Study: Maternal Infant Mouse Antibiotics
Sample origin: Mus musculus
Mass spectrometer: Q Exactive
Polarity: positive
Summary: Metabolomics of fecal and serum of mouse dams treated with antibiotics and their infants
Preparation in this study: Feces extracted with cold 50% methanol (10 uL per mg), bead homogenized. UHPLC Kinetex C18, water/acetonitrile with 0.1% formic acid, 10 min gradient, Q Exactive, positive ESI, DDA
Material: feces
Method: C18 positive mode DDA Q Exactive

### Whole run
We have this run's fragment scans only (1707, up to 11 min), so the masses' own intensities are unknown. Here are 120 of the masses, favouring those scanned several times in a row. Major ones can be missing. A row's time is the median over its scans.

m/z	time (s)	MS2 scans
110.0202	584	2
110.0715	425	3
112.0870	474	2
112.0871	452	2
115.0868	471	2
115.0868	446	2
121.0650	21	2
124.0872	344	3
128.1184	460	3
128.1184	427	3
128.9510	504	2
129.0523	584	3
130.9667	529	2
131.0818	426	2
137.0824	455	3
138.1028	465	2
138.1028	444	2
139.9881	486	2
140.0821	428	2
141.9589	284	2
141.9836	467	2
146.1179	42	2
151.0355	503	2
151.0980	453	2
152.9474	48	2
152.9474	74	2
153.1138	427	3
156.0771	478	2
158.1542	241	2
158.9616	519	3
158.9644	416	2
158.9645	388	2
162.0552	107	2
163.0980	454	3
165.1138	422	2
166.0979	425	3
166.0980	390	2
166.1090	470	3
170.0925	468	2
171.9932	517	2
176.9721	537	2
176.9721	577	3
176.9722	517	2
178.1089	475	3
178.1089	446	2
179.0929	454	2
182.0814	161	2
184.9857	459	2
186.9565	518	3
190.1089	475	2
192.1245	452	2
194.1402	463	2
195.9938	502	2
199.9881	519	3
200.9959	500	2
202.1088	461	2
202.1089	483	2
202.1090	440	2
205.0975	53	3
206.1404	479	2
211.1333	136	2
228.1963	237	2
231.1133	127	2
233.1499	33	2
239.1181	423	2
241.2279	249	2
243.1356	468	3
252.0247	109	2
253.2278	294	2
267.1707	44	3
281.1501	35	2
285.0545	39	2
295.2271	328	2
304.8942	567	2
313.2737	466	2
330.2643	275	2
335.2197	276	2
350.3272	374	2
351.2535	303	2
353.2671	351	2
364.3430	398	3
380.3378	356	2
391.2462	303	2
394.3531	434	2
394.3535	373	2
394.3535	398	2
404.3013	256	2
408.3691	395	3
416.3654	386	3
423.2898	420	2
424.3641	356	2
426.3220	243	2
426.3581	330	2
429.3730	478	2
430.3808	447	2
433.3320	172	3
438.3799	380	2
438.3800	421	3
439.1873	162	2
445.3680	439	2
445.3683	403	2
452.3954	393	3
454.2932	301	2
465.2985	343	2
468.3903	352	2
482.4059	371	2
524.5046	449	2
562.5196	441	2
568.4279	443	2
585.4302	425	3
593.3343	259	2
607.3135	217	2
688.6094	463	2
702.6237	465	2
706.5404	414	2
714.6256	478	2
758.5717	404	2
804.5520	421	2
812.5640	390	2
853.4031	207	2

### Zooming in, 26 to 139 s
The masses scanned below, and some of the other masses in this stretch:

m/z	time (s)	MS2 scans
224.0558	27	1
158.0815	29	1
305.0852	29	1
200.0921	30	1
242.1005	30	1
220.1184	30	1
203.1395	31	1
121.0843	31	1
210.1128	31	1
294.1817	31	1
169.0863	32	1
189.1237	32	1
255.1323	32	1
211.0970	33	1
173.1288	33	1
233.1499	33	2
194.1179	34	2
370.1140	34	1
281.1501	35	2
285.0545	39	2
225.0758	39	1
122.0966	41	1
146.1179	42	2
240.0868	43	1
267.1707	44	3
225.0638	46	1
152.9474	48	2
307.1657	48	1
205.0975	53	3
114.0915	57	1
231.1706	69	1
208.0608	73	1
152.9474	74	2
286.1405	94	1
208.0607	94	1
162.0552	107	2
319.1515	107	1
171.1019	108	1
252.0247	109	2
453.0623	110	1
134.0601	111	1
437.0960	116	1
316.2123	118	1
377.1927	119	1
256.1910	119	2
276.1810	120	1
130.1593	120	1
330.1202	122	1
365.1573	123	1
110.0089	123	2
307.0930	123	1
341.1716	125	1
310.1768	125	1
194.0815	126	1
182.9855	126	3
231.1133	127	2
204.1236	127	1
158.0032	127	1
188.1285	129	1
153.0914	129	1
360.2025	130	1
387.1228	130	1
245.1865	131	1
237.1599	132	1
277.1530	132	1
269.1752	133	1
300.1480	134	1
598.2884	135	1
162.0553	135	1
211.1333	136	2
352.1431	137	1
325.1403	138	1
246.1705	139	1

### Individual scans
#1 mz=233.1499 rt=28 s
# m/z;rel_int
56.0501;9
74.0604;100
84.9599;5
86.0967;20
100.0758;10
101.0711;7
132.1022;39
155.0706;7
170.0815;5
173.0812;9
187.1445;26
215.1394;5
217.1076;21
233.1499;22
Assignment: C10H21N2O4+; most likely C10H20N2O4 as [M+H]+. No structure assigned. Estimated probability 0.96.
Peak assignments: 233.1499: C10H21N2O4+ (precursor); 215.1394: C10H19N2O3+ loss of H2O; 187.1445: C9H19N2O2+ loss of CH2O2; 173.0812: C8H13O4+ loss of C2H8N2; 170.0815: C8H12NO3+; 155.0706: C8H11O3+; 132.1022: C6H14NO2+; 101.0711: C4H9N2O+; 100.0758: C5H10NO+; 86.0967: C5H12N+; 74.0604: C3H8NO+; 56.0501: C3H6N+
Ranked candidates for C10H20N2O4 [M+H]+: Threonylleucine, CC(C)CC(NC(=O)C(N)C(C)O)C(=O)O 21%; Thr-Ile, CCC(C)C(NC(=O)C(N)C(C)O)C(=O)O 4%; other 75%

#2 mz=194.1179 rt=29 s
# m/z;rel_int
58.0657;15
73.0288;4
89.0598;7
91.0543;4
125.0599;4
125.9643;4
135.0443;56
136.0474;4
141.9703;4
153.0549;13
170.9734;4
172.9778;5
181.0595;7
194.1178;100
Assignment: Best ion formula, uncertain: C11H16NO2+. Estimated probability 0.66.
Peak assignments: 194.1178: C11H16NO2+ (precursor); 135.0443: C8H7O2+ loss of C3H9N; 125.0599: C7H9O2+ loss of C4H7N; 91.0543: C7H7+; 73.0288: C3H5O2+; 58.0657: C3H8N+
Ranked candidates for C11H16NO2 [M]+: (3-carboxyphenyl)methyl-trimethylazanium, C[N+](C)(C)Cc1cccc(C(=O)O)c1 36%; (4-carboxyphenyl)methyl-trimethylazanium, C[N+](C)(C)Cc1ccc(C(=O)O)cc1 5%; other 59%

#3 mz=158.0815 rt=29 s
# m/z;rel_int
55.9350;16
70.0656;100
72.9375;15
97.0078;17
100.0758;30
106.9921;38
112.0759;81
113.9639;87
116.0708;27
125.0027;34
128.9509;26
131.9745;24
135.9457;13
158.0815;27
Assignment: [M+H]+ of C7H11NO3, probably N-acetylproline, CC(=O)N1CCCC1C(=O)O. Some main peaks are unassigned, so the spectrum may be mixed.

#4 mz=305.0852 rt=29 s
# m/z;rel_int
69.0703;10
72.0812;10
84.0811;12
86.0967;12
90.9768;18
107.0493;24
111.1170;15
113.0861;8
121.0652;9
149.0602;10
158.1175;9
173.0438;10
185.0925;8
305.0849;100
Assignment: C11H14N4NaO5+; most likely C11H14N4O5 as [M+Na]+. No structure assigned. A better scan would help confirm this. Estimated probability 0.80.
Peak assignments: 305.0849: C11H14N4NaO5+ (precursor); 185.0925: C8H13N2O3+; 173.0438: C6H6N4NaO+; 149.0602: C9H9O2+; 121.0652: C8H9O+; 107.0493: C7H7O+; 86.0967: C5H12N+; 84.0811: C5H10N+; 72.0812: C4H10N+; 69.0703: C5H9+

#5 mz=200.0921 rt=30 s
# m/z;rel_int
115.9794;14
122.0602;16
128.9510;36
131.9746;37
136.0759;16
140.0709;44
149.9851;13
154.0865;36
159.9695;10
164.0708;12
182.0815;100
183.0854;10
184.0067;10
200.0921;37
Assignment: C9H14NO4+; most likely C9H13NO4 as [M+H]+. No structure assigned. Estimated probability 0.83.
Peak assignments: 200.0921: C9H14NO4+ (precursor); 182.0815: C9H12NO3+ loss of H2O; 164.0708: C9H10NO2+ loss of 2 H2O; 154.0865: C8H12NO2+ loss of CH2O2; 140.0709: C7H10NO2+ loss of C2H4O2; 136.0759: C8H10NO+ loss of CH2O2 + H2O; 122.0602: C7H8NO+ loss of C2H6O3

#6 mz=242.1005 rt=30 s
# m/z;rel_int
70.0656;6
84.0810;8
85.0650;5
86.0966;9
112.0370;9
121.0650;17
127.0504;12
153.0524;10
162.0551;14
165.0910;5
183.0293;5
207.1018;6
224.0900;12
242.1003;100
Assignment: Best ion formula, uncertain: C9H17NNaO5+. Estimated probability 0.84.
Peak assignments: 242.1003: C9H17NNaO5+ (precursor); 224.0900: C9H15NNaO4+ loss of H2O; 153.0524: C6H10NaO3+ loss of C3H7NO2; 121.0650: C8H9O+; 112.0370: C3H7NNaO2+; 86.0966: C5H12N+; 85.0650: C5H9O+; 84.0810: C5H10N+; 70.0656: C4H8N+
Ranked candidates for C9H17NO5 [M+Na]+: pantothenic acid, CC(C)(CO)C(O)C(=O)NCCC(=O)O 36%; other 64%

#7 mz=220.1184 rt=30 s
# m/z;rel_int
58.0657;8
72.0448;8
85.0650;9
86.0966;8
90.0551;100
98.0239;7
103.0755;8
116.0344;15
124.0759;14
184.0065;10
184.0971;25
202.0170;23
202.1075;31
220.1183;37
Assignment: [M+H]+ of C9H17NO5. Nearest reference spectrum pantothenic acid, CC(C)(CO)C(O)C(=O)NCCC(=O)O; the fit is partial, so an isomer is as likely.
Peak assignments: 220.1183: C9H18NO5+ (precursor); 202.1075: C9H16NO4+ loss of H2O; 184.0971: C9H14NO3+ loss of 2 H2O; 124.0759: C7H10NO+; 116.0344: C4H6NO3+; 103.0755: C5H11O2+; 98.0239: C4H4NO2+; 90.0551: C3H8NO2+; 86.0966: C5H12N+; 85.0650: C5H9O+; 72.0448: C3H6NO+

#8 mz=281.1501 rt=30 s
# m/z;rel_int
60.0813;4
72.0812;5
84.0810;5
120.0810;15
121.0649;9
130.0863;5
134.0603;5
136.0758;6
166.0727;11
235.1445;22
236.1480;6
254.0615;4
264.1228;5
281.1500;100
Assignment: Ion formula C14H21N2O4+; adduct and structure open. Estimated probability 0.92.
Peak assignments: 281.1500: C14H21N2O4+ (precursor); 264.1228: C14H18NO4+ loss of NH3; 235.1445: C13H19N2O2+ loss of CH2O2; 136.0758: C8H10NO+; 134.0603: C8H8NO+; 130.0863: C6H12NO2+; 121.0649: C8H9O+; 120.0810: C8H10N+; 84.0810: C5H10N+; 72.0812: C4H10N+; 60.0813: C3H10N+

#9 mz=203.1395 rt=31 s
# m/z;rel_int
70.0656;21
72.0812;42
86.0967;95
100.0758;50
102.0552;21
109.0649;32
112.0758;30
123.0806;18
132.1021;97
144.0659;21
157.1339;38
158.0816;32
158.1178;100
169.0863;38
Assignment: C9H19N2O3+; most likely C9H18N2O3 as [M+H]+. No structure assigned. Estimated probability 0.90.
Peak assignments: 158.1178: C8H16NO2+ loss of CH3NO; 158.0816: C7H12NO3+ loss of C2H7N; 157.1339: C8H17N2O+ loss of CH2O2; 144.0659: C6H10NO3+ loss of C3H9N; 132.1021: C6H14NO2+ loss of C3H5NO; 123.0806: C8H11O+; 112.0758: C6H10NO+ loss of C3H9NO2; 109.0649: C7H9O+; 102.0552: C4H8NO2+; 100.0758: C5H10NO+; 86.0967: C5H12N+; 72.0812: C4H10N+; 70.0656: C4H8N+
Ranked candidates for C9H18N2O3 [M+H]+: Ala-Leu, CC(C)CC(NC(=O)C(C)N)C(=O)O 7%; 2-(3-aminopropanoylamino)-3-methylpentanoic acid, CCC(C)C(NC(=O)CCN)C(=O)O 5%; Ala-Ile, CCC(C)C(NC(=O)C(C)N)C(=O)O 4%; other 84%

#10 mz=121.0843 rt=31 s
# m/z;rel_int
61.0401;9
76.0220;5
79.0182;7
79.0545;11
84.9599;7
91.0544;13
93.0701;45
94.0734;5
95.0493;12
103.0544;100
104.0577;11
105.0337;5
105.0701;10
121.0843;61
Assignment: Ion formula C8H10N+; adduct and structure open. What was isolated is the M+1 isotope of that ion. Estimated probability 0.98.

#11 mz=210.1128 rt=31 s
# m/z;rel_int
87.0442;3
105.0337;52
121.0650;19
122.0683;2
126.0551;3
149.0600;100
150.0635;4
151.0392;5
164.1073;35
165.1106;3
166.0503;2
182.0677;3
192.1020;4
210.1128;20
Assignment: Ion formula C11H16NO3+; adduct and structure open. Estimated probability 1.00.
Peak assignments: 210.1128: C11H16NO3+ (precursor); 164.1073: C10H14NO+ loss of CH2O2; 151.0392: C8H7O3+ loss of C3H9N; 149.0600: C9H9O2+ loss of C2H7NO; 121.0650: C8H9O+ loss of C3H7NO2; 105.0337: C7H5O+
Ranked candidates for C11H15NO3 [M+H]+: N,N-bis(2-hydroxyethyl)benzamide, O=C(c1ccccc1)N(CCO)CCO 14%; other 86%

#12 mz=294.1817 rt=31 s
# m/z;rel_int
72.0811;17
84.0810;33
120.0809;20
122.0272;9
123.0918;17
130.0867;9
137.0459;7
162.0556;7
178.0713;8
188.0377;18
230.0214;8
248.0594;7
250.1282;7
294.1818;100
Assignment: Best ion formula, uncertain: C15H24N3O3+. Estimated probability 0.74.
Peak assignments: 294.1818: C15H24N3O3+ (precursor); 162.0556: C9H8NO2+; 130.0867: C6H12NO2+; 123.0918: C7H11N2+; 120.0809: C8H10N+; 84.0810: C5H10N+; 72.0811: C4H10N+
Ranked candidates for C15H23N3O3 [M+H]+: Lysylphenylalanine, NCCCCC(N)C(=O)NC(Cc1ccccc1)C(=O)O 13%; phenylalanyllysine, NCCCCC(NC(=O)C(N)Cc1ccccc1)C(=O)O 13%; other 74%

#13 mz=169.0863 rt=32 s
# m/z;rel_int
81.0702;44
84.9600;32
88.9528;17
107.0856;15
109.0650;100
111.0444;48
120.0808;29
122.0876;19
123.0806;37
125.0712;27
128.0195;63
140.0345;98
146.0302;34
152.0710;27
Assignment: Neutral losses: CH2O2 to 123.0806, C2H4O2 to 109.0650. By mass alone: 125.0712 C6H9N2O+, 123.0806 C8H11O+, 120.0808 C8H10N+, 111.0444 C6H7O2+, 109.0650 C7H9O+, 107.0856 C8H11+, 81.0702 C6H9+. Commonly read as 120.0808 (phenylalanine immonium), though other structures fit.

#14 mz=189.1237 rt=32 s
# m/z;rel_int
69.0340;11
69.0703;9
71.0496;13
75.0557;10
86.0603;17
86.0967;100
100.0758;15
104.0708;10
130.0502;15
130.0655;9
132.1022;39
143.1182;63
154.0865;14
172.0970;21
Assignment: C8H17N2O3+; most likely C8H16N2O3 as [M+H]+. No structure assigned. Estimated probability 0.92. Class: Carboxylic acids and derivatives.
Peak assignments: 172.0970: C8H14NO3+ loss of NH3; 154.0865: C8H12NO2+ loss of H2O + NH3; 143.1182: C7H15N2O+ loss of CH2O2; 132.1022: C6H14NO2+ loss of C2H3NO; 130.0502: C5H8NO3+ loss of C3H9N; 104.0708: C4H10NO2+ loss of C4H7NO; 100.0758: C5H10NO+ loss of C3H7NO2; 86.0967: C5H12N+; 86.0603: C4H8NO+; 75.0557: C2H7N2O+; 71.0496: C4H7O+; 69.0703: C5H9+; 69.0340: C4H5O+
Ranked candidates for C8H16N2O3 [M+H]+: Gly-Ile, CCC(C)C(NC(=O)CN)C(=O)O 32%; Gly-Leu, CC(C)CC(NC(=O)CN)C(=O)O 10%; other 58%

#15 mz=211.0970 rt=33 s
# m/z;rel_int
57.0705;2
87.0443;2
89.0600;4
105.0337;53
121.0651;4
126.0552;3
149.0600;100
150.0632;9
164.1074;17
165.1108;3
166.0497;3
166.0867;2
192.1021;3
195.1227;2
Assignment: C11H15O4+; most likely C11H14O4 as [M+H]+. No structure assigned. Estimated probability 0.97.
Peak assignments: 149.0600: C9H9O2+ loss of C2H6O2; 105.0337: C7H5O+
Ranked candidates for C11H14O4 [M+H]+: 2-(2-Hydroxyethoxy)ethyl benzoate, O=C(OCCOCCO)c1ccccc1 55%; other 45%

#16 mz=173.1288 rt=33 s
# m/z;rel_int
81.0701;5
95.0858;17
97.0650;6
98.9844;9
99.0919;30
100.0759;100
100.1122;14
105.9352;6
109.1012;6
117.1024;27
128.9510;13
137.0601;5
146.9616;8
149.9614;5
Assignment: C8H17N2O2+; most likely C8H16N2O2 as [M+H]+. No structure assigned. Estimated probability 0.93.
Peak assignments: 117.1024: C5H13N2O+ loss of C3H4O; 100.1122: C6H14N+ loss of C2H3NO2; 100.0759: C5H10NO+ loss of C3H7NO; 99.0919: C5H11N2+ loss of C3H6O2; 97.0650: C6H9O+ loss of C2H8N2O; 95.0858: C7H11+ loss of CH6N2O2; 81.0701: C6H9+ loss of C2H8N2O2

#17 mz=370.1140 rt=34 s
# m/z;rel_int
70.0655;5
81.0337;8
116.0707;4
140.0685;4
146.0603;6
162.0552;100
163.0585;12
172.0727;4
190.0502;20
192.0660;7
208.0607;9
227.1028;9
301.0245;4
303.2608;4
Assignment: C16H20NO9+; most likely C16H19NO9 as [M+H]+. No structure assigned. Estimated probability 0.94.
Peak assignments: 208.0607: C10H10NO4+; 192.0660: C10H10NO3+; 190.0502: C10H8NO3+; 162.0552: C9H8NO2+; 146.0603: C9H8NO+; 81.0337: C5H5O+; 70.0655: C4H8N+

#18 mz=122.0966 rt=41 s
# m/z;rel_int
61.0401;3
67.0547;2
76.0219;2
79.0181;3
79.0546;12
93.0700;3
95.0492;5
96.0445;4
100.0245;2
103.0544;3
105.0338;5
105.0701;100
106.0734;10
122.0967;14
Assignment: Ion formula C8H12N+; adduct and structure open. Estimated probability 1.00.
Peak assignments: 122.0967: C8H12N+ (precursor); 105.0701: C8H9+ loss of NH3; 79.0546: C6H7+ loss of C2H5N

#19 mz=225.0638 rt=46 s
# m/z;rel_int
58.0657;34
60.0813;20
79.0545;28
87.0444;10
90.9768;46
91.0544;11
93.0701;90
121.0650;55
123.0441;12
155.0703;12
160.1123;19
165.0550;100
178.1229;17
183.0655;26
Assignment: By mass alone: 155.0703 C8H11O3+, 123.0441 C7H7O2+, 121.0650 C8H9O+, 93.0701 C7H9+, 91.0544 C7H7+, 87.0444 C4H7O2+, 79.0545 C6H7+, 60.0813 C3H10N+, 58.0657 C3H8N+.

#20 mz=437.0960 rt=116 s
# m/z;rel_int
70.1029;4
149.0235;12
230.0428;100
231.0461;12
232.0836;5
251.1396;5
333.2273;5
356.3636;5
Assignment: C20H18N2NaO8+; most likely C10H9NO4 as [2M+Na]+. No structure assigned. This ion alone may not settle the call. Estimated probability 0.73.
Peak assignments: 230.0428: C10H9NNaO4+; 149.0235: C8H5O3+

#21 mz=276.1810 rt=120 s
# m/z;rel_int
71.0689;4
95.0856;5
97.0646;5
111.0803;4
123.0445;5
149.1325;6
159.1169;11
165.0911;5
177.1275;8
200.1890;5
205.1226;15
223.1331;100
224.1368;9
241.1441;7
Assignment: C13H26NO5+; most likely C13H22O5 as [M+NH4]+. No structure assigned. Estimated probability 0.93.
Peak assignments: 241.1441: C13H21O4+ loss of H2O + NH3; 223.1331: C13H19O3+ loss of 2 H2O + NH3; 205.1226: C13H17O2+; 177.1275: C12H17O+; 165.0911: C10H13O2+; 159.1169: C12H15+; 149.1325: C11H17+; 123.0445: C7H7O2+; 111.0803: C7H11O+; 97.0646: C6H9O+; 95.0856: C7H11+

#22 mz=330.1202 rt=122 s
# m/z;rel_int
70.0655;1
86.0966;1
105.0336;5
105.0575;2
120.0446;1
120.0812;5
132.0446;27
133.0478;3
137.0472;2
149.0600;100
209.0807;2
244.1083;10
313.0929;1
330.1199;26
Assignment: Best ion formula, uncertain: C15H16N5O4+. Estimated probability 0.70.
Peak assignments: 330.1199: C15H16N5O4+ (precursor); 244.1083: C13H14N3O2+ loss of C2H2N2O2; 149.0600: C9H9O2+; 132.0446: C8H6NO+; 120.0812: C8H10N+; 105.0336: C7H5O+

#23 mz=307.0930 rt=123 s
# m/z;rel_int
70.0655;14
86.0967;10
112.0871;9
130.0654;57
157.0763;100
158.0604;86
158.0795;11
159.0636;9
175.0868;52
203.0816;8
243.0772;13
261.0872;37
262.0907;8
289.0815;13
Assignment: C14H15N2O6+; most likely C14H14N2O6 as [M+H]+. No structure assigned. Estimated probability 0.95.
Peak assignments: 289.0815: C14H13N2O5+ loss of H2O; 261.0872: C13H13N2O4+ loss of CH2O2; 243.0772: C13H11N2O3+ loss of CH2O2 + H2O; 203.0816: C11H11N2O2+; 175.0868: C10H11N2O+; 158.0604: C10H8NO+; 157.0763: C10H9N2+; 130.0654: C9H8N+; 70.0655: C4H8N+

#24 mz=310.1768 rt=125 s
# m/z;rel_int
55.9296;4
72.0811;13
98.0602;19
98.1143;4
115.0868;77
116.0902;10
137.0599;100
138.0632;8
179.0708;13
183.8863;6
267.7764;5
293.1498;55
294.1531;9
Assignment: C15H24N3O4+; most likely C15H23N3O4 as [M+H]+. No structure assigned. Estimated probability 0.79.
Peak assignments: 293.1498: C15H21N2O4+ loss of NH3; 179.0708: C10H11O3+; 137.0599: C8H9O2+; 115.0868: C5H11N2O+; 98.0602: C5H8NO+; 72.0811: C4H10N+
Ranked candidates for C15H23N3O4 [M+H]+: COc1cc(CCC(=O)NCCCCNC(N)=O)ccc1O (in silico) 12%; other 88%

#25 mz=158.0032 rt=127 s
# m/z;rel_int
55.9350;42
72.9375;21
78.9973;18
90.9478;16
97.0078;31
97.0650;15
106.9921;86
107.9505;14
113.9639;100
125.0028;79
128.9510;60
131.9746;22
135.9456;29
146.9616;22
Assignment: Reads as iron adduct ion (FeC5H10O2+). Estimated probability 0.97.

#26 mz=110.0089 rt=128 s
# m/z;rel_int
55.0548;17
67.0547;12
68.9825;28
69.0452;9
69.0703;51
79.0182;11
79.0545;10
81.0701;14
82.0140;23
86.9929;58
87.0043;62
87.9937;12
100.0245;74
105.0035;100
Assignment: Reads as magnesium adduct ion (MgC3H4NO2+). Estimated probability 0.96.

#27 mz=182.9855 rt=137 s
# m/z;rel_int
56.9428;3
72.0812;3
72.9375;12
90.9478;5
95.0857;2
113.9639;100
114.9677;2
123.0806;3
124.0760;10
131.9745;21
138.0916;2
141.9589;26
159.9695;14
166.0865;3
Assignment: Reads as inorganic or metal-containing ion. Estimated probability 0.80.

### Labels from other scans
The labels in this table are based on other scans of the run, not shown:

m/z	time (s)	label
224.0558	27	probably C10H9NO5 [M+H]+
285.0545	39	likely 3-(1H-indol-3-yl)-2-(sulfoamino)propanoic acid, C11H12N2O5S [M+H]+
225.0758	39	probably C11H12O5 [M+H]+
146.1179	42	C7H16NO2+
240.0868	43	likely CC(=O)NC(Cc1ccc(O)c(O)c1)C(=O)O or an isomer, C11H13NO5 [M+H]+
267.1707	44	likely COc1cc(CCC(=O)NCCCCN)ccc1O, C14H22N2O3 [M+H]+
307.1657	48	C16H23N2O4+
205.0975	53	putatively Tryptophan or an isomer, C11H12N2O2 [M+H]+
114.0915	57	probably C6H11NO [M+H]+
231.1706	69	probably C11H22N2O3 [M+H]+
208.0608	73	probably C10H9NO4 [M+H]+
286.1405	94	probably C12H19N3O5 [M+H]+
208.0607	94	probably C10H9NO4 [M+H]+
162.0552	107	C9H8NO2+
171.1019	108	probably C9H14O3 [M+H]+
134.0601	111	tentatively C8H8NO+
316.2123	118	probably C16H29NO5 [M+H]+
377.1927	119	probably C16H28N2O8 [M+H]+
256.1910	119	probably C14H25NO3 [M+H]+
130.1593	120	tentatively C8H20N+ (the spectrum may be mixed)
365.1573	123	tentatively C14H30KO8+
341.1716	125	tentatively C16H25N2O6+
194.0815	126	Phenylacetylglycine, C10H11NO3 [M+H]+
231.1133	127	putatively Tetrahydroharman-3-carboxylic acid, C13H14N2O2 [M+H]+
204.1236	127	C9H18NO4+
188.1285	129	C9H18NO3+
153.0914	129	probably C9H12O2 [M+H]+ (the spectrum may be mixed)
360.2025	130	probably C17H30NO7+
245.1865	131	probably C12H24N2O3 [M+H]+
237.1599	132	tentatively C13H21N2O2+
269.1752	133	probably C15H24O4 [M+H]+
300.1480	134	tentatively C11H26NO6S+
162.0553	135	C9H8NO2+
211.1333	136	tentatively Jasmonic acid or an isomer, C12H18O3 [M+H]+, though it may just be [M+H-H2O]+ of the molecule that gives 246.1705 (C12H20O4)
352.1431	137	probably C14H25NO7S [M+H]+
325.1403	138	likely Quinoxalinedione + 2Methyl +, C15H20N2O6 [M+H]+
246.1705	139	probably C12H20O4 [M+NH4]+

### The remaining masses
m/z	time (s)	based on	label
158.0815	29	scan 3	likely N-acetylproline, C7H11NO3 [M+H]+ (the spectrum may be mixed)
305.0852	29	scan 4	probably C11H14N4O5 [M+Na]+
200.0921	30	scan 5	probably C9H13NO4 [M+H]+
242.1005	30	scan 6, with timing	probably [M+Na]+ of the molecule that gives 220.1184 (tentatively pantothenic acid or an isomer)
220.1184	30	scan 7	tentatively pantothenic acid or an isomer, C9H17NO5 [M+H]+
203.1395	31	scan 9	probably C9H18N2O3 [M+H]+
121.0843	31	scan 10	perhaps an isotope peak of C8H10N+
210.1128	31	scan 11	C11H16NO3+
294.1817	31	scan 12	tentatively C15H24N3O3+
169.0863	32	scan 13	no label
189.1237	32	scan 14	probably C8H16N2O3 [M+H]+
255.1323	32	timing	probably [M+Na]+ of the molecule that gives 233.1499 (C10H20N2O4)
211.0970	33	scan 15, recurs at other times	probably C11H14O4 [M+H]+ (perhaps background, or a peak's tail)
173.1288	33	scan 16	probably C8H16N2O2 [M+H]+
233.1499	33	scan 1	probably C10H20N2O4 [M+H]+
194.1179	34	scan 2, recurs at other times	tentatively C11H16NO2+ (perhaps background, or a peak's tail)
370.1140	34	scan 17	probably C16H19NO9 [M+H]+
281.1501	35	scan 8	C14H21N2O4+
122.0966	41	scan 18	C8H12N+
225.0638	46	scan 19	no label
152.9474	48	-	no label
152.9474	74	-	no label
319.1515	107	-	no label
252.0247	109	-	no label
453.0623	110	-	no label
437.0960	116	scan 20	probably C10H9NO4 [2M+Na]+
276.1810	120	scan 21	probably C13H22O5 [M+NH4]+
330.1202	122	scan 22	tentatively C15H16N5O4+
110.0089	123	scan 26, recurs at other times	probably a magnesium adduct ion (perhaps background, or a peak's tail)
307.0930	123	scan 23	probably C14H14N2O6 [M+H]+
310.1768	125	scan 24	probably C15H23N3O4 [M+H]+
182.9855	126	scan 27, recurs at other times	probably an inorganic or metal-containing ion (perhaps background, or a peak's tail)
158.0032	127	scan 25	probably an iron adduct ion
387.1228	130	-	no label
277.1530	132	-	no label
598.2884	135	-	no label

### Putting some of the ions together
- At 30 s, 2 masses probably come from one molecule, tentatively pantothenic acid or an isomer (C9H17NO5): 220.1184 [M+H]+ and 242.1005 [M+Na]+.
- At 33 s, 2 masses probably come from one molecule, C10H20N2O4: 233.1499 [M+H]+ and 255.1323 [M+Na]+.